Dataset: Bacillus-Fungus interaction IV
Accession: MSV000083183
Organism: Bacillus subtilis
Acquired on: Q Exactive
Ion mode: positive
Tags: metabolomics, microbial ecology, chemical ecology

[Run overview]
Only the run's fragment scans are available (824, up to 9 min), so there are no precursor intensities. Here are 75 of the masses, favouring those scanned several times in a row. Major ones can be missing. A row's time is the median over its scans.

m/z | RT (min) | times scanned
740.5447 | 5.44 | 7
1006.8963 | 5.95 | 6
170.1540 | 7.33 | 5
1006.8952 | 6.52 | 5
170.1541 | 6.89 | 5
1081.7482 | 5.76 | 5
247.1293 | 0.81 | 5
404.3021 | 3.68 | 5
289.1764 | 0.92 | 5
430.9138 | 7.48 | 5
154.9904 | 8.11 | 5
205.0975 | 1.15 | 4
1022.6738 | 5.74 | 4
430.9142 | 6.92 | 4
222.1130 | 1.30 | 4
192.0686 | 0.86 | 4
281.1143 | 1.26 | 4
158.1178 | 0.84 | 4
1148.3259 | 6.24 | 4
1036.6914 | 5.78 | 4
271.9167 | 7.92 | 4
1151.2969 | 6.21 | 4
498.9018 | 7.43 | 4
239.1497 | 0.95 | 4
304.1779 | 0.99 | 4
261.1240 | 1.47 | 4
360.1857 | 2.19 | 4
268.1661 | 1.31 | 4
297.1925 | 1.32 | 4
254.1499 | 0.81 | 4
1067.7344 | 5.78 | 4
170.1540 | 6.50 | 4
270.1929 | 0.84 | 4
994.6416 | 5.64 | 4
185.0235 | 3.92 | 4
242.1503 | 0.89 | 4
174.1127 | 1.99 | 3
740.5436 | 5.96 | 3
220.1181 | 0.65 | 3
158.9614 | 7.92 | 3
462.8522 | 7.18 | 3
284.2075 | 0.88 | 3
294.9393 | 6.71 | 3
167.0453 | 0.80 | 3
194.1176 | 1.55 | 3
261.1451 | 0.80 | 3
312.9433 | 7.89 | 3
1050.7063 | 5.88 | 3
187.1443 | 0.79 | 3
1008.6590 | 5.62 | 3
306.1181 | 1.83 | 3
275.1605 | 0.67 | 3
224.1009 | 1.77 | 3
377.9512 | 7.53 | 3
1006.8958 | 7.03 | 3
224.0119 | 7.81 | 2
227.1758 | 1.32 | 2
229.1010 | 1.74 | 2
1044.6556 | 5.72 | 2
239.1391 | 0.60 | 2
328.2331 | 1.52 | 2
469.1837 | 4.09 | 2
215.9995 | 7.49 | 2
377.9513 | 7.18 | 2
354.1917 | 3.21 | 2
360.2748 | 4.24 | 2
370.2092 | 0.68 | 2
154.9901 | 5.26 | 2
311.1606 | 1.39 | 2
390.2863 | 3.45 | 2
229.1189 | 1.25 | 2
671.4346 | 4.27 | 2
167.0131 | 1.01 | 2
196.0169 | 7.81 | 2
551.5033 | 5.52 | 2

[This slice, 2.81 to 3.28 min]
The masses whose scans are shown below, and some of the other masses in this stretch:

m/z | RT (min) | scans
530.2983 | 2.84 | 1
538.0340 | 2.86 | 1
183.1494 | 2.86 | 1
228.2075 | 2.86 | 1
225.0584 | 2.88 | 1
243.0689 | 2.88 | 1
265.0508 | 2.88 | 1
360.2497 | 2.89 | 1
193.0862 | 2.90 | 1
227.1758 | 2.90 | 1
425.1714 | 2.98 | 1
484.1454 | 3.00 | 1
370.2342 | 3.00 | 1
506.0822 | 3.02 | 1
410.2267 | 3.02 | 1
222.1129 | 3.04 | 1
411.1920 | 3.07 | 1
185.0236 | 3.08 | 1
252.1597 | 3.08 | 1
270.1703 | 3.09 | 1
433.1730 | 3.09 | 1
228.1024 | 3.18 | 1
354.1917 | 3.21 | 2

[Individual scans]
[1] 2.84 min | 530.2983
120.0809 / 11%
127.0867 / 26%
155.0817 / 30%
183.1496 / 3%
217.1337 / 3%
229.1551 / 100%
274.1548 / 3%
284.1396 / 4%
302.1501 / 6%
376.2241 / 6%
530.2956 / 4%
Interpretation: Ion C27H40N5O6+, likely [M+H]+ of C27H39N5O6; structure open. Confidence 0.98. Likely class: Polypeptides.
Candidates for C27H39N5O6 [M+H]+, with the chance of each: 49% CCC(C)C(NC(=O)C1CCCN1C(=O)C(Cc1ccccc1)NC(=O)C1CCCN1C(=O)CN)C(=O)O; 21% CC(C)CC(NC(=O)C1CCCN1C(=O)C(Cc1ccccc1)NC(=O)C1CCCN1C(=O)CN)C(=O)O; 30% something else
Fragment ions: 530.2956: C27H40N5O6+ precursor; 376.2241: C20H30N3O4+; 302.1501: C16H20N3O3+; 284.1396: C16H18N3O2+; 229.1551: C11H21N2O3+; 155.0817: C7H11N2O2+; 127.0867: C6H11N2O+; 120.0809: C8H10N+

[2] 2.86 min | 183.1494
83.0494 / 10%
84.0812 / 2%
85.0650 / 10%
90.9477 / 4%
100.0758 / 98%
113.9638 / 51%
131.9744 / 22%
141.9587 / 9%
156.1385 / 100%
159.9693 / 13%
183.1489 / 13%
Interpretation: Ion C10H19N2O+, likely [M+H]+ of C10H18N2O; structure open. Confidence 0.95.
Fragment ions: 183.1489: C10H19N2O+ precursor; 156.1385: C9H18NO+ (HCN lost); 100.0758: C5H10NO+ (C5H9N lost); 85.0650: C5H9O+ (C5H10N2 lost); 83.0494: C5H7O+

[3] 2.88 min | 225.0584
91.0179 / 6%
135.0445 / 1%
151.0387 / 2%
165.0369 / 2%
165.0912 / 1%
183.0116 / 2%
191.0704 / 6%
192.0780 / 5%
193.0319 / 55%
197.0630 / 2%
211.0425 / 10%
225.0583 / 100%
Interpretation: Tentative composition C11H13O3S+. Confidence 0.73.
Fragment ions: 225.0583: C11H13O3S+ precursor; 211.0425: C10H11O3S+ (CH2 lost); 193.0319: C10H9O2S+ (CH4O lost); 191.0704: C11H11O3+ (H2S lost)

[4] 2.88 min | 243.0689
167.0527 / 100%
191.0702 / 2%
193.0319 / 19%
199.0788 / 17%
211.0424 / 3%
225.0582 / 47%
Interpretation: Ion C11H15O4S+, likely [M+H]+ of C11H14O4S; structure open. Confidence 0.99.
Candidates for C11H14O4S [M+H]+, with the chance of each: 44% COC(=CC(=O)O)C1=C(C)SC(C)CC1=O; 18% COC(=CC(=O)O)C1=C(C)SC(=O)CC1C; 3% 3,4-diethyl-5-methoxycarbonylthiophene-2-carboxylic acid, CCc1c(C(=O)O)sc(C(=O)OC)c1CC; 35% something else
Fragment ions: 225.0582: C11H13O3S+ (H2O lost); 199.0788: C10H15O2S+ (CO2 lost); 193.0319: C10H9O2S+; 167.0527: C9H11OS+ (C2H4O3 lost)

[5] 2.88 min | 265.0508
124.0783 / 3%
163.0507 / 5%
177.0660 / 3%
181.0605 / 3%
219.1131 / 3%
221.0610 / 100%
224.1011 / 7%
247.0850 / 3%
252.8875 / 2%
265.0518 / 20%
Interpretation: Appears at about the same time as scan 4, and the two masses fit one molecule, C11H14O4S, as [M+H]+ there and [M+Na]+ here. The ion is then C11H14NaO4S+.
Fragment ions: 265.0518: C11H14NaO4S+ precursor; 221.0610: C10H14NaO2S+ (CO2 lost)

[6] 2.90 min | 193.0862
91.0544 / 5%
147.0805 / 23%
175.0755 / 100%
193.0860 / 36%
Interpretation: Ion C11H13O3+, likely [M+H]+ of C11H12O3; structure open. Confidence 0.99.
Candidates for C11H12O3 [M+H]+, with the chance of each: 13% 5-Methylmellein, Cc1ccc(O)c2c1CC(C)OC2=O; 13% 8-methoxy-3-methyl-3,4-dihydro-1H-2-benzopyran-1-one, COc1cccc2c1C(=O)OC(C)C2; 5% 8-hydroxy-3,7-dimethyl-3,4-dihydroisochromen-1-one, Cc1ccc2c(c1O)C(=O)OC(C)C2; 5% 8-hydroxy-3,6-dimethyl-3,4-dihydroisochromen-1-one, Cc1cc(O)c2c(c1)CC(C)OC2=O; 64% something else
Fragment ions: 193.0860: C11H13O3+ precursor; 175.0755: C11H11O2+ (H2O lost); 147.0805: C10H11O+ (CH2O2 lost); 91.0544: C7H7+

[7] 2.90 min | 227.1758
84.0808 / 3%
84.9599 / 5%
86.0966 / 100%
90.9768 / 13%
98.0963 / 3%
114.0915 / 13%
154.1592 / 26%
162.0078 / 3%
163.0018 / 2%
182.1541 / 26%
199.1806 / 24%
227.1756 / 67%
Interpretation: Ion C12H23N2O2+, likely [M+H]+ of C12H22N2O2; structure open. Confidence 0.97. Likely class: Carboxylic acids and derivatives.
Candidates for C12H22N2O2 [M+H]+, with the chance of each: 51% Cyclo(L-leucyl-leucyl), CC(C)CC1NC(=O)C(CC(C)C)NC1=O; 4% Cyclo-(Leu-Ile), CCC(C)C1N=C(O)C(CC(C)C)N=C1O; 45% something else
Fragment ions: 227.1756: C12H23N2O2+ precursor; 199.1806: C11H23N2O+ (CO lost); 182.1541: C11H20NO+ (CH3NO lost); 154.1592: C10H20N+ (C2H3NO2 lost); 114.0915: C6H12NO+; 86.0966: C5H12N+

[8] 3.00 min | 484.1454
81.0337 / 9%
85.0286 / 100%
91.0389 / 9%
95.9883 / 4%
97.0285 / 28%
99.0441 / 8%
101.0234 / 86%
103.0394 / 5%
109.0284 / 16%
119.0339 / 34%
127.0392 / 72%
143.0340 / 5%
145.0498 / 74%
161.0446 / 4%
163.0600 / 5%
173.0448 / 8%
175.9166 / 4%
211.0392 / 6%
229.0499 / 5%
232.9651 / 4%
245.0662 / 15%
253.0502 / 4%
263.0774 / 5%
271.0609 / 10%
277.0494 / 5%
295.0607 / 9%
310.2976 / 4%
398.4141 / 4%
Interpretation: Ion C21H26NO12+, likely [M+NH4]+ of C21H22O12; structure open. Confidence 0.99.
Fragment ions: 271.0609: C15H11O5+; 263.0774: C10H15O8+; 253.0502: C15H9O4+; 245.0662: C10H13O7+; 229.0499: C13H9O4+; 211.0392: C13H7O3+; 173.0448: C7H9O5+; 163.0600: C6H11O5+; 161.0446: C6H9O5+; 145.0498: C6H9O4+; 143.0340: C6H7O4+; 127.0392: C6H7O3+; 119.0339: C4H7O4+; 109.0284: C6H5O2+; 103.0394: C4H7O3+; 101.0234: C4H5O3+; 99.0441: C5H7O2+; 97.0285: C5H5O2+; 91.0389: C3H7O3+; 85.0286: C4H5O2+; 81.0337: C5H5O+

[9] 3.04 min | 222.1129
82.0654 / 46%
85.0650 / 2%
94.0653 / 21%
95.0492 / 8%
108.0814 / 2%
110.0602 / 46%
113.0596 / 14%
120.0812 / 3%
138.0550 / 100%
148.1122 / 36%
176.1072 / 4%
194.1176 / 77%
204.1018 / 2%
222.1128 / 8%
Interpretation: Ion C12H16NO3+, likely [M+H]+ of C12H15NO3; structure open. Confidence 0.80.
Candidates for C12H15NO3 [M+H]+, with the chance of each: 42% CCC(C)C1C(=O)OCc2ccc(C=O)n21; 3% Cc1ccc(C=O)n1C1C(=O)OC(C)C1C (in silico); 55% something else
Fragment ions: 222.1128: C12H16NO3+ precursor; 194.1176: C11H16NO2+ (CO lost); 176.1072: C11H14NO+ (CH2O2 lost); 148.1122: C10H14N+ (C2H2O3 lost); 138.0550: C7H8NO2+ (C5H8O lost); 113.0596: C6H9O2+; 110.0602: C6H8NO+; 95.0492: C6H7O+; 94.0653: C6H8N+; 82.0654: C5H8N+

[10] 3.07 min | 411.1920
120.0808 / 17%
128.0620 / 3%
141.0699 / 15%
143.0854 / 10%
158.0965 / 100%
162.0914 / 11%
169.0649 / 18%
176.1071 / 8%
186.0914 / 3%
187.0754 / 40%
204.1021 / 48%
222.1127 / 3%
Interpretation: Ion C23H27N2O5+, likely [M+H]+ of C23H26N2O5; structure open. Confidence 0.97. Likely class: Carboxylic acids and derivatives.
Fragment ions: 204.1021: C12H14NO2+; 187.0754: C12H11O2+; 176.1071: C11H14NO+; 169.0649: C12H9O+; 162.0914: C10H12NO+; 158.0965: C11H12N+; 143.0854: C11H11+; 141.0699: C11H9+; 120.0808: C8H10N+

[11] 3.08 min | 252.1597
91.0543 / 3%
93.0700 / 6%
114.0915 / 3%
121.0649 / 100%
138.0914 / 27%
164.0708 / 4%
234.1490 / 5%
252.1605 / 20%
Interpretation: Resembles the [M+H]+ spectrum of 3-hydroxypentanoyl tyramine (CCC(O)CC(=O)NCCc1ccc(O)cc1, m/z 238.1438); the precursor differs by +CH2. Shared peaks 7, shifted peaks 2. Likely C14H21NO3, observed as [M+H]+. Likely change: one more CH2 (methylated form or homolog).
Fragment ions: 252.1605: C14H22NO3+ precursor; 234.1490: C14H20NO2+ (H2O lost); 164.0708: C9H10NO2+ (C5H12O lost); 138.0914: C8H12NO+; 121.0649: C8H9O+; 114.0915: C6H12NO+; 93.0700: C7H9+; 91.0543: C7H7+

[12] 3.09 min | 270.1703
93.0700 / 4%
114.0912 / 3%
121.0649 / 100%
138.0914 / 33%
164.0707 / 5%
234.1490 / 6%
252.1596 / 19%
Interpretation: Ion C14H24NO4+, likely [M+H]+ of C14H23NO4; structure open. Confidence 0.80.
Fragment ions: 252.1596: C14H22NO3+ (H2O lost); 234.1490: C14H20NO2+ (2 H2O lost); 138.0914: C8H12NO+; 121.0649: C8H9O+; 93.0700: C7H9+

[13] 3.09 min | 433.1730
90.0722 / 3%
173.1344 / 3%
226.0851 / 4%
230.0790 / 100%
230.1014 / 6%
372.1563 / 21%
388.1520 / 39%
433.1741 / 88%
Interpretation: Elutes with scan 10, and the two masses fit one molecule, C23H26N2O5, as [M+H]+ there and [M+Na]+ here. So this ion is probably C23H26N2NaO5+.
Candidates for C23H26N2O5 [M+Na]+, with the chance of each: 14% Quinaprilat, CC(NC(CCc1ccccc1)C(=O)O)C(=O)N1Cc2ccccc2CC1C(=O)O; 86% something else
Fragment ions: 433.1741: C23H26N2NaO5+ precursor; 388.1520: C22H23NNaO4+ (CH3NO lost); 372.1563: C22H23NNaO3+ (CH3NO2 lost); 230.0790: C11H13NNaO3+

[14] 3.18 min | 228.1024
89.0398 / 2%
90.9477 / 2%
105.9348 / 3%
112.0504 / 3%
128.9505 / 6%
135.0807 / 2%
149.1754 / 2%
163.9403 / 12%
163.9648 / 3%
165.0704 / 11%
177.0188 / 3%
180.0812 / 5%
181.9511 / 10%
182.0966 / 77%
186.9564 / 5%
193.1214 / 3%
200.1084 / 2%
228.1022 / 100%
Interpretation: Ion C14H14NO2+, likely [M+H]+ of C14H13NO2; structure open. Confidence 0.84. Likely class: Benzene and substituted derivatives.
Fragment ions: 228.1022: C14H14NO2+ precursor; 182.0966: C13H12N+ (CH2O2 lost); 180.0812: C13H10N+ (CH4O2 lost); 165.0704: C13H9+ (CH5NO2 lost)

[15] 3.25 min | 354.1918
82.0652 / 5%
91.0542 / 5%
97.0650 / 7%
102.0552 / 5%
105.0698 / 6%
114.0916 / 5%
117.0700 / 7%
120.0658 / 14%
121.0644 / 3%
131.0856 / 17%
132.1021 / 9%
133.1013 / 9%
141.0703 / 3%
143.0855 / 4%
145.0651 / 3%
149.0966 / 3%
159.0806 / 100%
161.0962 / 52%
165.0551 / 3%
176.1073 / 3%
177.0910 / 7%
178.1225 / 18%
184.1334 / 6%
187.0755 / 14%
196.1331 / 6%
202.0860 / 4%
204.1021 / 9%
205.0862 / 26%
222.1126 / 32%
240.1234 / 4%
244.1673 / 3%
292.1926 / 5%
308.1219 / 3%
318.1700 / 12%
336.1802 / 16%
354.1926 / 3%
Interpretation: Ion C18H28NO6+, likely [M+H]+ of C18H27NO6; structure open. Confidence 0.76.
Fragment ions: 354.1926: C18H28NO6+ precursor; 336.1802: C18H26NO5+ (H2O lost); 318.1700: C18H24NO4+ (2 H2O lost); 292.1926: C17H26NO3+ (CH2O3 lost); 240.1234: C12H18NO4+; 222.1126: C12H16NO3+; 205.0862: C12H13O3+; 204.1021: C12H14NO2+; 196.1331: C11H18NO2+; 187.0755: C12H11O2+; 184.1334: C10H18NO2+; 178.1225: C11H16NO+; 177.0910: C11H13O2+; 161.0962: C11H13O+; 159.0806: C11H11O+; 133.1013: C10H13+; 132.1021: C6H14NO2+; 131.0856: C10H11+; 120.0658: C4H10NO3+; 117.0700: C9H9+; 114.0916: C6H12NO+; 105.0698: C8H9+; 102.0552: C4H8NO2+; 97.0650: C6H9O+; 91.0542: C7H7+; 82.0652: C5H8N+

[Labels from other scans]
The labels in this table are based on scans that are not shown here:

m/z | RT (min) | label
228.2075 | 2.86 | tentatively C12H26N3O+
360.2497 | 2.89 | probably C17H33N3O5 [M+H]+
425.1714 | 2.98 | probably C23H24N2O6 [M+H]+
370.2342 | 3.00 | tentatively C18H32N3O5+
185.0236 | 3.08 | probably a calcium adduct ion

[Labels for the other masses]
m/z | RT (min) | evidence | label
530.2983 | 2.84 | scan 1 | probably C27H39N5O6 [M+H]+
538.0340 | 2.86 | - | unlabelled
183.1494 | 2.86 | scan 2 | probably C10H18N2O [M+H]+
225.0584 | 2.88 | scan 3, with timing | probably [M+H-H2O]+ of the molecule that gives 243.0689 (C11H14O4S)
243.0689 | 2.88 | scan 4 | probably C11H14O4S [M+H]+
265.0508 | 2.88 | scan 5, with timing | probably [M+Na]+ of the molecule that gives 243.0689 (C11H14O4S)
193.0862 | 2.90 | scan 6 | probably C11H12O3 [M+H]+
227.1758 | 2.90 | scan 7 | probably C12H22N2O2 [M+H]+
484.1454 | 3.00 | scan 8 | probably C21H22O12 [M+NH4]+
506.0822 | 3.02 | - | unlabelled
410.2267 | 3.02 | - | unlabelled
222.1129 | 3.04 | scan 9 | probably C12H15NO3 [M+H]+
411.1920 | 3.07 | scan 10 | probably C23H26N2O5 [M+H]+
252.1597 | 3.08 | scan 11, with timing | probably [M+H-H2O]+ of the molecule that gives 270.1703 (C14H23NO4)
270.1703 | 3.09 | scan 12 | probably C14H23NO4 [M+H]+
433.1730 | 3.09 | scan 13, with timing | probably [M+Na]+ of the molecule that gives 411.1920 (C23H26N2O5)
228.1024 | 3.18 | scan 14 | probably C14H13NO2 [M+H]+
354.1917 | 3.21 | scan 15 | probably C18H27NO6 [M+H]+

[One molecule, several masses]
- At 2.88 min, 3 masses probably come from one molecule, C11H14O4S: 243.0689 [M+H]+, 265.0508 [M+Na]+ and 225.0584 [M+H-H2O]+.
- At 3.07 min, 2 masses probably come from one molecule, C23H26N2O5: 411.1920 [M+H]+ and 433.1730 [M+Na]+.
- At 3.09 min, 2 masses probably come from one molecule, C14H23NO4: 270.1703 [M+H]+ and 252.1597 [M+H-H2O]+.